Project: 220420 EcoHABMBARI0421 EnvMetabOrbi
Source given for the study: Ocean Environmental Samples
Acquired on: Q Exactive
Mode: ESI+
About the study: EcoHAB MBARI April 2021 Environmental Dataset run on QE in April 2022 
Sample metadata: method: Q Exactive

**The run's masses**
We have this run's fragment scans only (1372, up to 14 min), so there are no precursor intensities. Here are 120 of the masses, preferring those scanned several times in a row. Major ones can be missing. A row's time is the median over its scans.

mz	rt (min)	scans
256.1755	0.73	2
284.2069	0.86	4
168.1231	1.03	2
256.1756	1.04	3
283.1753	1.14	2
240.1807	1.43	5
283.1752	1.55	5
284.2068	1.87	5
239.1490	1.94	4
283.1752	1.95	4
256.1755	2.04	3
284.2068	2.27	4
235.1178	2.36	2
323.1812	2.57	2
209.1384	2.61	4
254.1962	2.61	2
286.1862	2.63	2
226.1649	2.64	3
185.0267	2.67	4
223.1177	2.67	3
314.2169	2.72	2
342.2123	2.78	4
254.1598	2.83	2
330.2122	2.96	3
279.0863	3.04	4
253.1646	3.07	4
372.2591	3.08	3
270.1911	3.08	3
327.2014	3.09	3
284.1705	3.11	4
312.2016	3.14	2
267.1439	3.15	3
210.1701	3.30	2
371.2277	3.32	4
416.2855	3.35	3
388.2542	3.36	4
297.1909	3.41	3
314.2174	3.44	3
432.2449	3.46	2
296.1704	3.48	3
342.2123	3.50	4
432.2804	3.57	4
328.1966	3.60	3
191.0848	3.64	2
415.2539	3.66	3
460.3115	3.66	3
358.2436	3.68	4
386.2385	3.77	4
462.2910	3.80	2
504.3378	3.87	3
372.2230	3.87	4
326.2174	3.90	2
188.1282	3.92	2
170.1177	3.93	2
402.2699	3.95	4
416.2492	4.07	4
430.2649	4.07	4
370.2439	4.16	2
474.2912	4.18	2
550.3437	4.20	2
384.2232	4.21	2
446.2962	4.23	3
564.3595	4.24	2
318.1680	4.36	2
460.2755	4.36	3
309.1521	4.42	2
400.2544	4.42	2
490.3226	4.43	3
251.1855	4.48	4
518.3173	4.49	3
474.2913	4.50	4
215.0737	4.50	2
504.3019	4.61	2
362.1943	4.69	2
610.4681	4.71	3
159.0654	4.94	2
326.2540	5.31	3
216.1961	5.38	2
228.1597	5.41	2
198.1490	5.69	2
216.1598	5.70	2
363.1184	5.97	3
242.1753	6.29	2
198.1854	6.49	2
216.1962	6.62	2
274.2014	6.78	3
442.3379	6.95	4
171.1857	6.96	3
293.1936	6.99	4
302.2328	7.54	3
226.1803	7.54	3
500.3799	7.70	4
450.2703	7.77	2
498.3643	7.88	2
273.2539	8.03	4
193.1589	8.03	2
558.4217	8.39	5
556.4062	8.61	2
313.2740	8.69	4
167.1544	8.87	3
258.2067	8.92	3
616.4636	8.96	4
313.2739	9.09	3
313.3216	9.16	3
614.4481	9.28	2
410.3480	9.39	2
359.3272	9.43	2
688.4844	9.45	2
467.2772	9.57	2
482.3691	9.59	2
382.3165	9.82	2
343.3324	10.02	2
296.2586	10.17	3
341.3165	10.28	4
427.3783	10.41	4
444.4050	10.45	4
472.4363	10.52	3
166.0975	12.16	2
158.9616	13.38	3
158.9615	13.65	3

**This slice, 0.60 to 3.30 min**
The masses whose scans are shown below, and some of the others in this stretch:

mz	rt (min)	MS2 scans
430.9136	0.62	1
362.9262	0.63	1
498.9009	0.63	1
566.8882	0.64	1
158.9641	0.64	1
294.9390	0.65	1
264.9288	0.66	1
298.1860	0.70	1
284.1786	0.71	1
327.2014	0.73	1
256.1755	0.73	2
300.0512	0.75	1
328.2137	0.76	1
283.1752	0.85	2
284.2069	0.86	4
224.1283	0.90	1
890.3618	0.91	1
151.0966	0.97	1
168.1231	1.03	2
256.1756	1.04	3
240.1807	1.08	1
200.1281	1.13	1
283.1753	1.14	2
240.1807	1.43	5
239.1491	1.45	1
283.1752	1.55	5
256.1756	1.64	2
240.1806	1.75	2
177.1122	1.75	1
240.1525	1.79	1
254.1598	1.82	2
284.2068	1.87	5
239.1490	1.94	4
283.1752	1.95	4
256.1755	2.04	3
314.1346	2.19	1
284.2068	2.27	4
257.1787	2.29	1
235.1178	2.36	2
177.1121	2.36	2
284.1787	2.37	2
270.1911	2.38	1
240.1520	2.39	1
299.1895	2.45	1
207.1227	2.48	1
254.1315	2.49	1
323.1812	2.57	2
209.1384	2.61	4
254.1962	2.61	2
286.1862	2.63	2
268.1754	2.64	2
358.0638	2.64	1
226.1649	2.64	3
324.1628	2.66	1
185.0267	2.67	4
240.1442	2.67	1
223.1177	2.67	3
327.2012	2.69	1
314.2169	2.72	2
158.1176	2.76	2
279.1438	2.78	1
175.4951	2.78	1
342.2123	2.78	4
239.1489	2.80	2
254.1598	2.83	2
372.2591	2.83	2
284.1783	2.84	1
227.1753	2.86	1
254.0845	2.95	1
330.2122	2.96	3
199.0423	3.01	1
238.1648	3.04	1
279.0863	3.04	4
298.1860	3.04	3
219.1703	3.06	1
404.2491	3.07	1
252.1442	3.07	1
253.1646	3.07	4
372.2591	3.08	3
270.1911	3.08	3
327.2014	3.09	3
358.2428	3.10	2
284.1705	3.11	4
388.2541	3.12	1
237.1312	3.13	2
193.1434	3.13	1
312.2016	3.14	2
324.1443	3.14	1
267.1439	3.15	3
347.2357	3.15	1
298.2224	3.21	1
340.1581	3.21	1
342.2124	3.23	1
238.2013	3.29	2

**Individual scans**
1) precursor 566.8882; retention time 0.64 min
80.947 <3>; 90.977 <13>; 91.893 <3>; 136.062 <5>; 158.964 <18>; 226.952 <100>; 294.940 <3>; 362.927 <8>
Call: Likely salt cluster ion. Estimated probability 0.80.

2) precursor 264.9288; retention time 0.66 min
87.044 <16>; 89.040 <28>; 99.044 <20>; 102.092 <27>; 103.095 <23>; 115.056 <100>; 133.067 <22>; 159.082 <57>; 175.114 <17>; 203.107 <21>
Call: No annotation.

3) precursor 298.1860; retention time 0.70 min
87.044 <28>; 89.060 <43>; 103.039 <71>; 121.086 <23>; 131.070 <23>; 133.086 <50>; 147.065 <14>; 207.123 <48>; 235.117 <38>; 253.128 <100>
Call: [M+NH4]+ of C12H24O7; a weak lead is CCOC(=O)COCCOCCOCCOCCO or something close to it. Estimated probability 0.51.
Peak assignments: m/z 87.044 C4H7O2+; m/z 89.060 C4H9O2+; m/z 103.039 C4H7O3+; m/z 121.086 C5H13O3+; m/z 131.070 C6H11O3+; m/z 133.086 C6H13O3+; m/z 147.065 C6H11O4+; m/z 207.123 C9H19O5+ (loss of C3H9NO2); m/z 235.117 C10H19O6+; m/z 253.128 C10H21O7+ (loss of C2H7N)
Chance of each structure for C12H24O7 [M+NH4]+: CCOC(=O)COCCOCCOCCOCCO 30%; not listed 70%

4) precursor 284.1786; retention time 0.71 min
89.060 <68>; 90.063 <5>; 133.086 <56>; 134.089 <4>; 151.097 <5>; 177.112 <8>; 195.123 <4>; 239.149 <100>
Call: Ion C12H27O7+, likely [M+H]+ of C12H26O7; structure open. What was isolated is the M+1 isotope of that ion. Estimated probability 0.75.

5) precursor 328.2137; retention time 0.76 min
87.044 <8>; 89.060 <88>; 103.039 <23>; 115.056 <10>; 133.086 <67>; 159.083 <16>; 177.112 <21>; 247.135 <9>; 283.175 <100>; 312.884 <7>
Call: Fragments with one fitting formula: 133.086 C6H13O3+, 103.039 C4H7O3+, 89.060 C4H9O2+, 87.044 C4H7O2+.

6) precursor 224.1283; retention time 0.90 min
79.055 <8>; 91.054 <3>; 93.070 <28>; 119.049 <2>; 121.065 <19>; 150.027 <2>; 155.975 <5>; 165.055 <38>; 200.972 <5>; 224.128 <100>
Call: Ion formula C12H18NO3+; adduct and structure open. Estimated probability 0.99.
Peak assignments: m/z 79.055 C6H7+; m/z 91.054 C7H7+; m/z 93.070 C7H9+; m/z 119.049 C8H7O+; m/z 121.065 C8H9O+; m/z 165.055 C9H9O3+ (loss of C3H9N); m/z 224.128 C12H18NO3+ precursor

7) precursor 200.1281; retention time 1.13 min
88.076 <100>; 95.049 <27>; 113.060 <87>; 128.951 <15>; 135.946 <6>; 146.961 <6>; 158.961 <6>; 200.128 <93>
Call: Ion C10H18NO3+, likely [M+H]+ of C10H17NO3; structure open. Estimated probability 0.86.
Peak assignments: m/z 88.076 C4H10NO+; m/z 95.049 C6H7O+; m/z 113.060 C6H9O2+ (loss of C4H9NO); m/z 200.128 C10H18NO3+ precursor

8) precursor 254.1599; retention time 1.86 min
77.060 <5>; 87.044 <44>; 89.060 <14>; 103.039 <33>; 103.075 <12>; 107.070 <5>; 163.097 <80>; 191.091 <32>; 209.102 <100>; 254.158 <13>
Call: Ion formula C10H24NO6+; adduct and structure open. Estimated probability 0.98.
Peak assignments: m/z 77.060 C3H9O2+; m/z 87.044 C4H7O2+; m/z 89.060 C4H9O2+; m/z 103.039 C4H7O3+; m/z 103.075 C5H11O2+; m/z 107.070 C4H11O3+; m/z 163.097 C7H15O4+ (loss of C3H9NO2); m/z 191.091 C8H15O5+; m/z 209.102 C8H17O6+ (loss of C2H7N); m/z 254.158 C10H24NO6+ precursor

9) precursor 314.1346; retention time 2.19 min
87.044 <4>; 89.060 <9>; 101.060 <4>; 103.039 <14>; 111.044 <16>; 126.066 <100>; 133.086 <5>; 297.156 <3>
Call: Tentative composition C13H20N3O6+. Estimated probability 0.57.
Peak assignments: m/z 89.060 C4H9O2+; m/z 101.060 C5H9O2+; m/z 103.039 C4H7O3+; m/z 111.044 C6H7O2+; m/z 126.066 C5H8N3O+; m/z 133.086 C6H13O3+

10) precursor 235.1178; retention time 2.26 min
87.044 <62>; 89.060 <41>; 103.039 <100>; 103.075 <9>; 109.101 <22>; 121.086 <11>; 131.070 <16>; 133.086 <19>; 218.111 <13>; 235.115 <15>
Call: Ion formula C10H19O6+; adduct and structure open. Estimated probability 0.99.
Peak assignments: m/z 87.044 C4H7O2+; m/z 89.060 C4H9O2+; m/z 103.039 C4H7O3+; m/z 103.075 C5H11O2+; m/z 109.101 C8H13+; m/z 121.086 C5H13O3+; m/z 131.070 C6H11O3+; m/z 133.086 C6H13O3+; m/z 235.115 C10H19O6+ precursor

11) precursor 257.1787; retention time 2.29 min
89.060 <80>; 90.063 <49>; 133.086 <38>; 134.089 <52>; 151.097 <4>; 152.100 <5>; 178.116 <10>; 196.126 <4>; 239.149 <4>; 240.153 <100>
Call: Losses from the precursor: NH3 to 240.153.

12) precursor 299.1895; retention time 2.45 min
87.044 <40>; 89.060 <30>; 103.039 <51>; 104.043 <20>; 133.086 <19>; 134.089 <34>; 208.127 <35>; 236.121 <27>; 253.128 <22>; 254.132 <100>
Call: Ion formula C12H28NO7+; adduct and structure open. What was isolated is the M+1 isotope of that ion.

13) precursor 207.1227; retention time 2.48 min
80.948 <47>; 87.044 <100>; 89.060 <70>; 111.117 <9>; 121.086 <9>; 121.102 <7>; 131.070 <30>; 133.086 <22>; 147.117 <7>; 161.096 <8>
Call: Fragments with one fitting formula: 133.086 C6H13O3+, 131.070 C6H11O3+, 121.086 C5H13O3+, 89.060 C4H9O2+, 87.044 C4H7O2+.

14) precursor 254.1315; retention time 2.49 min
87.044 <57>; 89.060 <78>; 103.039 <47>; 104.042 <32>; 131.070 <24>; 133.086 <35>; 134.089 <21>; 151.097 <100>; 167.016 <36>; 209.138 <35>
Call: Unknown.

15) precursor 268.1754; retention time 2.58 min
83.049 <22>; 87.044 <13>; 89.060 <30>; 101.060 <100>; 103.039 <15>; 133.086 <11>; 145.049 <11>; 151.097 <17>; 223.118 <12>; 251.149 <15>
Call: Ion C11H26NO6+, likely [M+NH4]+ of C11H22O6; structure open. Estimated probability 0.98.
Peak assignments: m/z 83.049 C5H7O+; m/z 87.044 C4H7O2+; m/z 89.060 C4H9O2+; m/z 101.060 C5H9O2+; m/z 103.039 C4H7O3+; m/z 133.086 C6H13O3+; m/z 145.049 C6H9O4+; m/z 151.097 C6H15O4+; m/z 223.118 C9H19O6+ (loss of C2H7N); m/z 251.149 C11H23O6+ (loss of NH3)

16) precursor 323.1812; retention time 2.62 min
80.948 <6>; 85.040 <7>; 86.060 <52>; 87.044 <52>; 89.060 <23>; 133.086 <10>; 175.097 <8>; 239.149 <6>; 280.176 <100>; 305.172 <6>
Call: Formula only (level 4): C13H26N2O7, [M+H]+.
Peak assignments: m/z 85.040 C3H5N2O+; m/z 86.060 C4H8NO+; m/z 87.044 C4H7O2+; m/z 89.060 C4H9O2+; m/z 133.086 C6H13O3+; m/z 175.097 C8H15O4+; m/z 239.149 C10H23O6+ (loss of C3H4N2O); m/z 280.176 C12H26NO6+ (loss of HNCO); m/z 305.172 C13H25N2O6+ (loss of H2O)

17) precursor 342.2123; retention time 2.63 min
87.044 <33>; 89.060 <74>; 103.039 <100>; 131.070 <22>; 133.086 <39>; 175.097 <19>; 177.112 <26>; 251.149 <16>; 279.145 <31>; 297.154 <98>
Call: [M+NH4]+ of C14H28O8; a weak lead is CCOC(=O)COCCOCCOCCOCCOCCO or something close to it. Estimated probability 0.51.
Peak assignments: m/z 87.044 C4H7O2+; m/z 89.060 C4H9O2+; m/z 103.039 C4H7O3+; m/z 131.070 C6H11O3+; m/z 133.086 C6H13O3+; m/z 175.097 C8H15O4+; m/z 177.112 C8H17O4+; m/z 251.149 C11H23O6+ (loss of C3H9NO2); m/z 297.154 C12H25O8+ (loss of C2H7N)
Chance of each structure for C14H28O8 [M+NH4]+: CCOC(=O)COCCOCCOCCOCCOCCO 42%; not listed 58%

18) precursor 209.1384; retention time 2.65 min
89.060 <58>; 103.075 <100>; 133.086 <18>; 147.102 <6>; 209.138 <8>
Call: Ion formula C9H21O5+; adduct and structure open. Estimated probability 1.00.
Peak assignments: m/z 89.060 C4H9O2+; m/z 103.075 C5H11O2+; m/z 133.086 C6H13O3+ (loss of C3H8O2); m/z 147.102 C7H15O3+ (loss of C2H6O2); m/z 209.138 C9H21O5+ precursor

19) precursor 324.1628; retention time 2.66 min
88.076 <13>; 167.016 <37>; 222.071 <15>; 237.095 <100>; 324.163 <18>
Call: Tentative composition C17H26NO3S+. Estimated probability 0.64.
Peak assignments: m/z 88.076 C4H10NO+; m/z 167.016 C8H7O2S+; m/z 222.071 C12H14O2S+•; m/z 237.095 C13H17O2S+ (loss of C4H9NO); m/z 324.163 C17H26NO3S+ precursor
Chance of each structure for C17H25NO3S [M+H]+: CS(=O)c1ccc(C(=O)CCC(C)(C)N2CCOCC2)cc1 (in silico) 14%; not listed 86%

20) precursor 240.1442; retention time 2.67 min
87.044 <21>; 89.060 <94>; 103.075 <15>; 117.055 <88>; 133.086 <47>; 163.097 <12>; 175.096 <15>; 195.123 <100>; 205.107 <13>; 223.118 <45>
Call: Ion formula C9H22NO6+; adduct and structure open. Estimated probability 1.00.
Peak assignments: m/z 87.044 C4H7O2+; m/z 89.060 C4H9O2+; m/z 103.075 C5H11O2+; m/z 117.055 C5H9O3+; m/z 133.086 C6H13O3+; m/z 163.097 C7H15O4+ (loss of C2H7NO2); m/z 175.096 C8H15O4+; m/z 195.123 C8H19O5+ (loss of CH3NO); m/z 205.107 C9H17O5+ (loss of H2O + NH3); m/z 223.118 C9H19O6+ (loss of NH3)

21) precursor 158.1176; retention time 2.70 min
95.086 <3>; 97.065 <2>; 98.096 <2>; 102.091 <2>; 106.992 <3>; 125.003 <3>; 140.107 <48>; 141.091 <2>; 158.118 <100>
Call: Ion C8H16NO2+, likely [M+H]+ of C8H15NO2; structure open. Estimated probability 0.88.
Peak assignments: m/z 95.086 C7H11+ (loss of CH5NO2); m/z 102.091 C5H12NO+ (loss of C3H4O); m/z 140.107 C8H14NO+ (loss of H2O); m/z 141.091 C8H13O2+ (loss of NH3); m/z 158.118 C8H16NO2+ precursor

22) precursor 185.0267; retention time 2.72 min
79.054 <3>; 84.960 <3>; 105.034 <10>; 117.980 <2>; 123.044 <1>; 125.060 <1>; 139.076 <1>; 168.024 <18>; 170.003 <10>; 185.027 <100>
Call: Tentative composition C8H9O3S+. Estimated probability 0.84.
Peak assignments: m/z 79.054 C6H7+; m/z 105.034 C7H5O+ (loss of CH4O2S); m/z 123.044 C7H7O2+ (loss of CH2OS); m/z 125.060 C7H9O2+ (loss of COS); m/z 168.024 C8H8O2S+•; m/z 170.003 C7H6O3S+•; m/z 185.027 C8H9O3S+ precursor

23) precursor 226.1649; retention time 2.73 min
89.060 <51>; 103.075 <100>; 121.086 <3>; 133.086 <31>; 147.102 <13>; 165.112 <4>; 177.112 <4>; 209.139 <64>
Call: Likely COCCOCCOCCOCCO (C9H20O5, [M+NH4]+). Estimated probability 0.81.
Peak assignments: m/z 89.060 C4H9O2+; m/z 103.075 C5H11O2+; m/z 133.086 C6H13O3+; m/z 147.102 C7H15O3+; m/z 209.139 C9H21O5+ (loss of NH3)
Chance of each structure for C9H20O5 [M+NH4]+: COCCOCCOCCOCCO 81%; not listed 19%

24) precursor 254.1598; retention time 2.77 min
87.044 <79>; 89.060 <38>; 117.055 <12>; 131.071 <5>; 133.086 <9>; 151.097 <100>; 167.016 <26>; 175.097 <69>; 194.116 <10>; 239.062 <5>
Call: Ion C10H24NO6+, likely [M+NH4]+ of C10H20O6; structure open. Estimated probability 0.97.
Peak assignments: m/z 87.044 C4H7O2+; m/z 89.060 C4H9O2+; m/z 117.055 C5H9O3+; m/z 131.071 C6H11O3+; m/z 133.086 C6H13O3+; m/z 151.097 C6H15O4+; m/z 175.097 C8H15O4+
Chance of each structure for C10H20O6 [M+NH4]+: O=CCOCCOCCOCCOCCO 25%; OCCOCCOCCOCC1OCCO1 (in silico) 9%; not listed 66%

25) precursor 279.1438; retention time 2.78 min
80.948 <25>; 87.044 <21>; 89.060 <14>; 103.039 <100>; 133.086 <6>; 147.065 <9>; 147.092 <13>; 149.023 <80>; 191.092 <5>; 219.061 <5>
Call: Ion C12H23O7+, likely [M+H]+ of C12H22O7; structure open. Estimated probability 0.71.
Peak assignments: m/z 87.044 C4H7O2+; m/z 89.060 C4H9O2+; m/z 103.039 C4H7O3+; m/z 133.086 C6H13O3+; m/z 147.065 C6H11O4+; m/z 149.023 C8H5O3+; m/z 191.092 C8H15O5+ (loss of C4H8O2)
Chance of each structure for C12H22O7 [M+H]+: 1,4,7,10,13,16-hexaoxacyclooctadecan-2-one, O=C1COCCOCCOCCOCCOCCO1 44%; C1=COCCOOCCOCCOCCOCCO1 (in silico) 3%; not listed 53%

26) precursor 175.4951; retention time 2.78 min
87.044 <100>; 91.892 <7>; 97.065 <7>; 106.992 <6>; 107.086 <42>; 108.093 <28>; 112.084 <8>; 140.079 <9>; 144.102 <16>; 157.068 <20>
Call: Not annotated.

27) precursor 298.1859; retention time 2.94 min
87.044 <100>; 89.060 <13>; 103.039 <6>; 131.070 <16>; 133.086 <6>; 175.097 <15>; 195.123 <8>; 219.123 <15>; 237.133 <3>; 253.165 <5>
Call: Ion C12H28NO7+, likely [M+NH4]+ of C12H24O7; structure open. Estimated probability 0.97.
Peak assignments: m/z 87.044 C4H7O2+; m/z 89.060 C4H9O2+; m/z 103.039 C4H7O3+; m/z 131.070 C6H11O3+; m/z 133.086 C6H13O3+; m/z 195.123 C8H19O5+; m/z 219.123 C10H19O5+; m/z 253.165 C11H25O6+ (loss of CH3NO)
Chance of each structure for C12H24O7 [M+NH4]+: O=CCOCCOCCOCCOCCOCCO 19%; 1,4,7,10,13,16-hexaoxacyclooctadecan-2-ol, OC1COCCOCCOCCOCCOCCO1 6%; not listed 75%

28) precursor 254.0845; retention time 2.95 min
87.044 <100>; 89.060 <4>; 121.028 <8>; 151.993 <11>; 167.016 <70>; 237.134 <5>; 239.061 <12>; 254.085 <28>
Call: Ion C12H16NO3S+, likely [M+H]+ of C12H15NO3S; structure open. Estimated probability 0.85. Likely class: Benzene and substituted derivatives.
Peak assignments: m/z 87.044 C4H7O2+; m/z 121.028 C7H5O2+; m/z 151.993 C7H4O2S+•; m/z 167.016 C8H7O2S+ (loss of C4H9NO); m/z 239.061 C11H13NO3S+•; m/z 254.085 C12H16NO3S+ precursor
Chance of each structure for C12H15NO3S [M+H]+: CS(=O)c1ccc(C(=O)N2CCOCC2)cc1 (in silico) 17%; not listed 83%

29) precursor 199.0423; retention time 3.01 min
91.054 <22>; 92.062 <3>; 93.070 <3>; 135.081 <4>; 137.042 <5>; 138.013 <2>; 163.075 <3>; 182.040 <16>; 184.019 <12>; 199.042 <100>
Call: Ion formula C9H11O3S+; adduct and structure open. Estimated probability 0.98. Likely class: Benzene and substituted derivatives.
Peak assignments: m/z 91.054 C7H7+; m/z 92.062 C7H8+•; m/z 93.070 C7H9+; m/z 135.081 C9H11O+ (loss of O2S); m/z 137.042 C8H9S+ (loss of CH2O3); m/z 138.013 C7H6OS+•; m/z 182.040 C9H10O2S+•; m/z 184.019 C8H8O3S+•; m/z 199.042 C9H11O3S+ precursor

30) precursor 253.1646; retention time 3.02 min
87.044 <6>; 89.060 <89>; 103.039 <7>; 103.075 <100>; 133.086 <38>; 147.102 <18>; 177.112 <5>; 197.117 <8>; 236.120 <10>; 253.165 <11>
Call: Likely 2,5,8,11,14-Pentaoxahexadecan-16-ol, COCCOCCOCCOCCOCCO (C11H24O6, [M+H]+). Estimated probability 0.83. Likely class: Organooxygen compounds.
Peak assignments: m/z 87.044 C4H7O2+; m/z 89.060 C4H9O2+; m/z 103.039 C4H7O3+; m/z 103.075 C5H11O2+; m/z 133.086 C6H13O3+; m/z 147.102 C7H15O3+; m/z 177.112 C8H17O4+ (loss of C3H8O2); m/z 253.165 C11H25O6+ precursor
Chance of each structure for C11H24O6 [M+H]+: 2,5,8,11,14-Pentaoxahexadecan-16-ol, COCCOCCOCCOCCOCCO 83%; not listed 17%

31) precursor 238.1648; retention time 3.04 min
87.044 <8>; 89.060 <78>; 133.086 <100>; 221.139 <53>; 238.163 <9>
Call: Ion formula C10H24NO5+; adduct and structure open. Estimated probability 1.00. Likely class: Organooxygen compounds.
Peak assignments: m/z 87.044 C4H7O2+; m/z 89.060 C4H9O2+; m/z 133.086 C6H13O3+; m/z 221.139 C10H21O5+ (loss of NH3); m/z 238.163 C10H24NO5+ precursor

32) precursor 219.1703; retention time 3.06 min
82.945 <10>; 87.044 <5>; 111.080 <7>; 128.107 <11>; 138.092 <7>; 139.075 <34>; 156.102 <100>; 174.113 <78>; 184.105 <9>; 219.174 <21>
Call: Ion C10H23N2O3+, likely [M+NH4]+ of C10H19NO3; structure open. Estimated probability 0.86.
Peak assignments: m/z 87.044 C4H7O2+; m/z 111.080 C7H11O+; m/z 128.107 C7H14NO+ (loss of C3H9NO2); m/z 138.092 C8H12NO+; m/z 156.102 C8H14NO2+; m/z 174.113 C8H16NO3+ (loss of C2H7N)

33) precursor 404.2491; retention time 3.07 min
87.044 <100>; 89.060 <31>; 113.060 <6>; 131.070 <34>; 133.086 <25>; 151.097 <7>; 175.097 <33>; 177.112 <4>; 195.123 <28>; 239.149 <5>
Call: Tentative composition C16H38NO10+. Estimated probability 0.64.
Peak assignments: m/z 87.044 C4H7O2+; m/z 89.060 C4H9O2+; m/z 113.060 C6H9O2+; m/z 131.070 C6H11O3+; m/z 133.086 C6H13O3+; m/z 151.097 C6H15O4+; m/z 175.097 C8H15O4+; m/z 177.112 C8H17O4+; m/z 195.123 C8H19O5+; m/z 239.149 C10H23O6+

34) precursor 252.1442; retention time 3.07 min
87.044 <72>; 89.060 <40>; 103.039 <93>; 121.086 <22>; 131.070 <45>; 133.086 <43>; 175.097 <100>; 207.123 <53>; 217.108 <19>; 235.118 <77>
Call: Ion C10H22NO6+, likely [M+NH4]+ of C10H18O6; structure open. Estimated probability 0.94.
Peak assignments: m/z 87.044 C4H7O2+; m/z 89.060 C4H9O2+; m/z 103.039 C4H7O3+; m/z 121.086 C5H13O3+; m/z 131.070 C6H11O3+; m/z 133.086 C6H13O3+; m/z 175.097 C8H15O4+ (loss of C2H7NO2); m/z 207.123 C9H19O5+ (loss of CH3NO); m/z 217.108 C10H17O5+ (loss of H2O + NH3); m/z 235.118 C10H19O6+ (loss of NH3)
Chance of each structure for C10H18O6 [M+NH4]+: O=C1COCCOCCOCCOCCO1 (in silico) 17%; OCCOC=COC=COCCOCCO 8%; not listed 75%

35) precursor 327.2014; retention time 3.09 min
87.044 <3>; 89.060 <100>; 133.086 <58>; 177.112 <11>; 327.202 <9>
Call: Ion formula C14H31O8+; adduct and structure open. Estimated probability 1.00. Likely class: Organooxygen compounds.
Peak assignments: m/z 89.060 C4H9O2+; m/z 133.086 C6H13O3+; m/z 177.112 C8H17O4+; m/z 327.202 C14H31O8+ precursor

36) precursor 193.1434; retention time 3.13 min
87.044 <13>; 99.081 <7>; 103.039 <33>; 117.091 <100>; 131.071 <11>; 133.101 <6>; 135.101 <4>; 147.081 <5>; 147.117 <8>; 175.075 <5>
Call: Ion C9H21O4+, likely [M+H]+ of C9H20O4; structure open. Estimated probability 0.90.
Peak assignments: m/z 87.044 C4H7O2+; m/z 99.081 C6H11O+; m/z 103.039 C4H7O3+; m/z 117.091 C6H13O2+ (loss of C3H8O2); m/z 131.071 C6H11O3+; m/z 135.101 C6H15O3+ (loss of C3H6O)

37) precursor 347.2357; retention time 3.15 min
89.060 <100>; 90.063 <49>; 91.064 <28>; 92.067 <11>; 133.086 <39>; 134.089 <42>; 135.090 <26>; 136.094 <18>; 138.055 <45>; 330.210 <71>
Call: Losses from the precursor: NH3 to 330.210. Fragments with one fitting formula: 138.055 C7H8NO2+, 133.086 C6H13O3+, 89.060 C4H9O2+.

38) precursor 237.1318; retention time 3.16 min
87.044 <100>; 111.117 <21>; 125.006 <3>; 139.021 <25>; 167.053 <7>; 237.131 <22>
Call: Ion formula C14H21OS+; adduct and structure open. This scan alone may not settle the call. Some main peaks are unassigned, so the spectrum may be mixed.

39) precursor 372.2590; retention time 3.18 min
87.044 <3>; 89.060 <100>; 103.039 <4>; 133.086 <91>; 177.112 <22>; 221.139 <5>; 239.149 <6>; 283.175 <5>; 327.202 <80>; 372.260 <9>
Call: Ion C16H38NO8+, likely [M+NH4]+ of C16H34O8; structure open. Estimated probability 0.96. Likely class: Organooxygen compounds.
Peak assignments: m/z 89.060 C4H9O2+; m/z 133.086 C6H13O3+; m/z 177.112 C8H17O4+; m/z 239.149 C10H23O6+; m/z 283.175 C12H27O7+ (loss of C4H11NO); m/z 327.202 C14H31O8+ (loss of C2H7N); m/z 372.260 C16H38NO8+ precursor
Chance of each structure for C16H34O8 [M+NH4]+: CCOCCOCCOCCOCCOCCOCCOCCO 20%; not listed 80%

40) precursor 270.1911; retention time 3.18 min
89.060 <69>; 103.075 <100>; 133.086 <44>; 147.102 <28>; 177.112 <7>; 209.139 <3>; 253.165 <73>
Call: Comes out with scan 30, and the two masses fit one molecule, C11H24O6, as [M+H]+ there and [M+NH4]+ here. C11H24O6, seen as [M+NH4]+; assigned to 2,5,8,11,14-Pentaoxahexadecan-16-ol, COCCOCCOCCOCCOCCO. Estimated probability 0.95. Likely class: Organooxygen compounds.
Peak assignments: m/z 89.060 C4H9O2+; m/z 103.075 C5H11O2+; m/z 133.086 C6H13O3+; m/z 147.102 C7H15O3+; m/z 177.112 C8H17O4+; m/z 253.165 C11H25O6+ (loss of NH3)
Chance of each structure for C11H24O6 [M+NH4]+: 2,5,8,11,14-Pentaoxahexadecan-16-ol, COCCOCCOCCOCCOCCO 95%; not listed 5%

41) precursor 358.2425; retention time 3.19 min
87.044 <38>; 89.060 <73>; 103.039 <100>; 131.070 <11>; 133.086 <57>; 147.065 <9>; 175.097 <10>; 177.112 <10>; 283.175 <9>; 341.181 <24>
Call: Tentative composition C15H36NO8+. Estimated probability 0.61.
Peak assignments: m/z 87.044 C4H7O2+; m/z 89.060 C4H9O2+; m/z 103.039 C4H7O3+; m/z 131.070 C6H11O3+; m/z 133.086 C6H13O3+; m/z 147.065 C6H11O4+; m/z 175.097 C8H15O4+; m/z 177.112 C8H17O4+; m/z 283.175 C12H27O7+ (loss of C3H9NO)

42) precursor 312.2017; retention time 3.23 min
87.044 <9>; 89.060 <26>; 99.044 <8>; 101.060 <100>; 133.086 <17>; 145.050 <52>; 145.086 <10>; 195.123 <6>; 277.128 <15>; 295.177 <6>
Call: Ion C13H30NO7+, likely [M+NH4]+ of C13H26O7; structure open. Estimated probability 0.97.
Peak assignments: m/z 87.044 C4H7O2+; m/z 89.060 C4H9O2+; m/z 99.044 C5H7O2+; m/z 101.060 C5H9O2+; m/z 133.086 C6H13O3+; m/z 145.050 C6H9O4+; m/z 145.086 C7H13O3+; m/z 195.123 C8H19O5+
Chance of each structure for C13H26O7 [M+NH4]+: CCOC(=O)CCOCCOCCOCCOCCO 48%; not listed 52%

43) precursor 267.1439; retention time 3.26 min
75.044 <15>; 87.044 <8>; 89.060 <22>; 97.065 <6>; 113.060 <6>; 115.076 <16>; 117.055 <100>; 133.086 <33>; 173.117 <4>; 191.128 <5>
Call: Ion C11H23O7+, likely [M+H]+ of C11H22O7; structure open. Estimated probability 0.96. Likely class: Carboxylic acids and derivatives.
Peak assignments: m/z 75.044 C3H7O2+; m/z 87.044 C4H7O2+; m/z 89.060 C4H9O2+; m/z 97.065 C6H9O+; m/z 113.060 C6H9O2+; m/z 115.076 C6H11O2+; m/z 117.055 C5H9O3+; m/z 133.086 C6H13O3+; m/z 191.128 C9H19O4+ (loss of C2H4O3)
Chance of each structure for C11H22O7 [M+H]+: COC(=O)COCCOCCOCCOCCO 37%; not listed 63%

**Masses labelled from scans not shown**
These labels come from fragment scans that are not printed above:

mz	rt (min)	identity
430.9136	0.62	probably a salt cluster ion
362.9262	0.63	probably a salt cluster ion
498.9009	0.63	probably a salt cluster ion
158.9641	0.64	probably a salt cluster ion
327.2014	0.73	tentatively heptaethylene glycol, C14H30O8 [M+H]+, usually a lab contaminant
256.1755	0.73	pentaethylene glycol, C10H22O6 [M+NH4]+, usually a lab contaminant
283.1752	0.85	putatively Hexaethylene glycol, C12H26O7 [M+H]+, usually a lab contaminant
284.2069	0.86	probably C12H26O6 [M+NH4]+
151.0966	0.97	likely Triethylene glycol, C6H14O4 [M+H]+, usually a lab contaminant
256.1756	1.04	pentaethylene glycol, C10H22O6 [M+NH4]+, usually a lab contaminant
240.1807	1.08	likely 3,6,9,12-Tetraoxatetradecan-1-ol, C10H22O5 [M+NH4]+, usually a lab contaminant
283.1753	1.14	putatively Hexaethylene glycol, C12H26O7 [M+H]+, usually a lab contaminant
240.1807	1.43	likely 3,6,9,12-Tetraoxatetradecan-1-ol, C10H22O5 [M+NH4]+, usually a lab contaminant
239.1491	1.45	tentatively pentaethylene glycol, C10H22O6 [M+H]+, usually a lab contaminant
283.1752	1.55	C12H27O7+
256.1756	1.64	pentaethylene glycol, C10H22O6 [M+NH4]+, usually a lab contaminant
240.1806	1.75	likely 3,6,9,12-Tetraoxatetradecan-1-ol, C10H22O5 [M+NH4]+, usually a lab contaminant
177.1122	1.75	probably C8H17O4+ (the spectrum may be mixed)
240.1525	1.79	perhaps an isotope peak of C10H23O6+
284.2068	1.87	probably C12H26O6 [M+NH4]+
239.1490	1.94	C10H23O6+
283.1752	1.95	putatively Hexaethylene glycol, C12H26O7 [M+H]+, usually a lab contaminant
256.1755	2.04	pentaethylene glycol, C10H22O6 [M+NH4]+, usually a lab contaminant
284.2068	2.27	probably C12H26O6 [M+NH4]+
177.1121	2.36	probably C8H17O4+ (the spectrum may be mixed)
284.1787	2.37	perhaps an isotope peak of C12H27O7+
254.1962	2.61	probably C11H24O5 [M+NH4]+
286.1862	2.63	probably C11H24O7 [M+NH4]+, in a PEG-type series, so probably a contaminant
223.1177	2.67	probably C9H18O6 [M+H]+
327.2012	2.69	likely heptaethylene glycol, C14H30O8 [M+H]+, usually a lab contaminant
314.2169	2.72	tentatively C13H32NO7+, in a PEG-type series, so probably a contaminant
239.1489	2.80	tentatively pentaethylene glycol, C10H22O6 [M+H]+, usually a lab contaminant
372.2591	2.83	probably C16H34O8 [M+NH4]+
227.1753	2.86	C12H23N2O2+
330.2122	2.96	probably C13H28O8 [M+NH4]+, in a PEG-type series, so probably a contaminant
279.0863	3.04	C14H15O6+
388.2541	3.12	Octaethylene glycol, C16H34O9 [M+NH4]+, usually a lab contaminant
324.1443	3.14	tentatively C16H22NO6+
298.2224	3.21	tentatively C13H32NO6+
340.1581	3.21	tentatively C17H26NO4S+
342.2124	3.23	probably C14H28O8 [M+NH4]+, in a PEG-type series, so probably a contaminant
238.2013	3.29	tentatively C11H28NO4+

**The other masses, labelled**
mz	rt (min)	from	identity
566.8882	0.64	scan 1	probably a salt cluster ion
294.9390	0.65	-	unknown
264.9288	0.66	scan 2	unknown
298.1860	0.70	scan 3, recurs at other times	tentatively CCOC(=O)COCCOCCOCCOCCO or an isomer, C12H24O7 [M+NH4]+, usually a lab contaminant (perhaps background, or a peak's tail)
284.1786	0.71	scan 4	perhaps an isotope peak of C12H27O7+
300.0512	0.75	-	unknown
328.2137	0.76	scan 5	unknown
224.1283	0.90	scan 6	C12H18NO3+
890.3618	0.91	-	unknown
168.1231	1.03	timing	probably [M+NH4]+ of the molecule that gives 151.0966 (likely Triethylene glycol), usually a lab contaminant
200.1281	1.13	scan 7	probably C10H17NO3 [M+H]+
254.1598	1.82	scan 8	C10H24NO6+
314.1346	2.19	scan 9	tentatively C13H20N3O6+
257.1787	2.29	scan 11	unknown
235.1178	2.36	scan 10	C10H19O6+
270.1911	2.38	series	likely an ethoxylated polymer, one of a series 44.026 Da apart in neutral mass
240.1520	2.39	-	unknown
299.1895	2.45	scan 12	perhaps an isotope peak of C12H28NO7+
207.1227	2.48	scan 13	unknown
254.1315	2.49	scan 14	unknown
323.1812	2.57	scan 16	probably C13H26N2O7 [M+H]+
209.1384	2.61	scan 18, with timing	probably [M+H]+ of the molecule that gives 226.1649 (likely COCCOCCOCCOCCO), usually a lab contaminant
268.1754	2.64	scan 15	probably C11H22O6 [M+NH4]+
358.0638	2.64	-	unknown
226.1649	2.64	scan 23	likely COCCOCCOCCOCCO, C9H20O5 [M+NH4]+, usually a lab contaminant
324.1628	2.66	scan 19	tentatively C17H26NO3S+
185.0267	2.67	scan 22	tentatively C8H9O3S+
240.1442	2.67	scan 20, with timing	probably [M+NH4]+ of the molecule that gives 223.1177 (C9H18O6)
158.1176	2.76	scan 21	probably C8H15NO2 [M+H]+
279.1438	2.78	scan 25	probably C12H22O7 [M+H]+
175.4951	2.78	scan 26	unknown
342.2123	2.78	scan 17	tentatively CCOC(=O)COCCOCCOCCOCCOCCO or an isomer, C14H28O8 [M+NH4]+, usually a lab contaminant
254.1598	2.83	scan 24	probably C10H20O6 [M+NH4]+
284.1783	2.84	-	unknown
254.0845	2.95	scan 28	probably C12H15NO3S [M+H]+
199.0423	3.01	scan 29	C9H11O3S+
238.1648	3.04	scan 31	C10H24NO5+, in a PEG-type series, so probably a contaminant
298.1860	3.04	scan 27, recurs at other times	probably C12H24O7 [M+NH4]+ (perhaps background, or a peak's tail)
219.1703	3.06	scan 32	probably C10H19NO3 [M+NH4]+
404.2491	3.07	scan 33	tentatively C16H38NO10+
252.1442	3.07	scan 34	probably C10H18O6 [M+NH4]+, in a PEG-type series, so probably a contaminant
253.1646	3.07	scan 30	likely 2,5,8,11,14-Pentaoxahexadecan-16-ol, C11H24O6 [M+H]+, usually a lab contaminant
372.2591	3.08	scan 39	probably C16H34O8 [M+NH4]+, in a PEG-type series, so probably a contaminant
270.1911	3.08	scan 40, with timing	probably [M+NH4]+ of the molecule that gives 253.1646 (likely 2,5,8,11,14-Pentaoxahexadecan-16-ol), usually a lab contaminant
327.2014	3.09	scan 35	C14H31O8+
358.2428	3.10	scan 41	tentatively C15H36NO8+, in a PEG-type series, so probably a contaminant
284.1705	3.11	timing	probably [M+NH4]+ of the molecule that gives 267.1439 (C11H22O7)
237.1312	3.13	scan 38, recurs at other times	probably C14H21OS+ (the spectrum may be mixed) (perhaps background, or a peak's tail)
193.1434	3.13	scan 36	probably C9H20O4 [M+H]+
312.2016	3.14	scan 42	probably C13H26O7 [M+NH4]+, in a PEG-type series, so probably a contaminant
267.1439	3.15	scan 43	probably C11H22O7 [M+H]+
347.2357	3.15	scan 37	unknown

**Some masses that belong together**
- At 0.97 min, 2 masses probably come from one molecule, likely Triethylene glycol (C6H14O4), usually a lab contaminant: 151.0966 [M+H]+ and 168.1231 [M+NH4]+.
- At 2.64 min, 2 masses probably come from one molecule, likely COCCOCCOCCOCCO (C9H20O5), usually a lab contaminant: 226.1649 [M+NH4]+ and 209.1384 [M+H]+.
- At 2.67 min, 2 masses probably come from one molecule, C9H18O6: 223.1177 [M+H]+ and 240.1442 [M+NH4]+.
- At 3.07 min, 2 masses probably come from one molecule, likely 2,5,8,11,14-Pentaoxahexadecan-16-ol (C11H24O6), usually a lab contaminant: 253.1646 [M+H]+ and 270.1911 [M+NH4]+.
- At 3.15 min, 2 masses probably come from one molecule, C11H22O7: 267.1439 [M+H]+ and 284.1705 [M+NH4]+.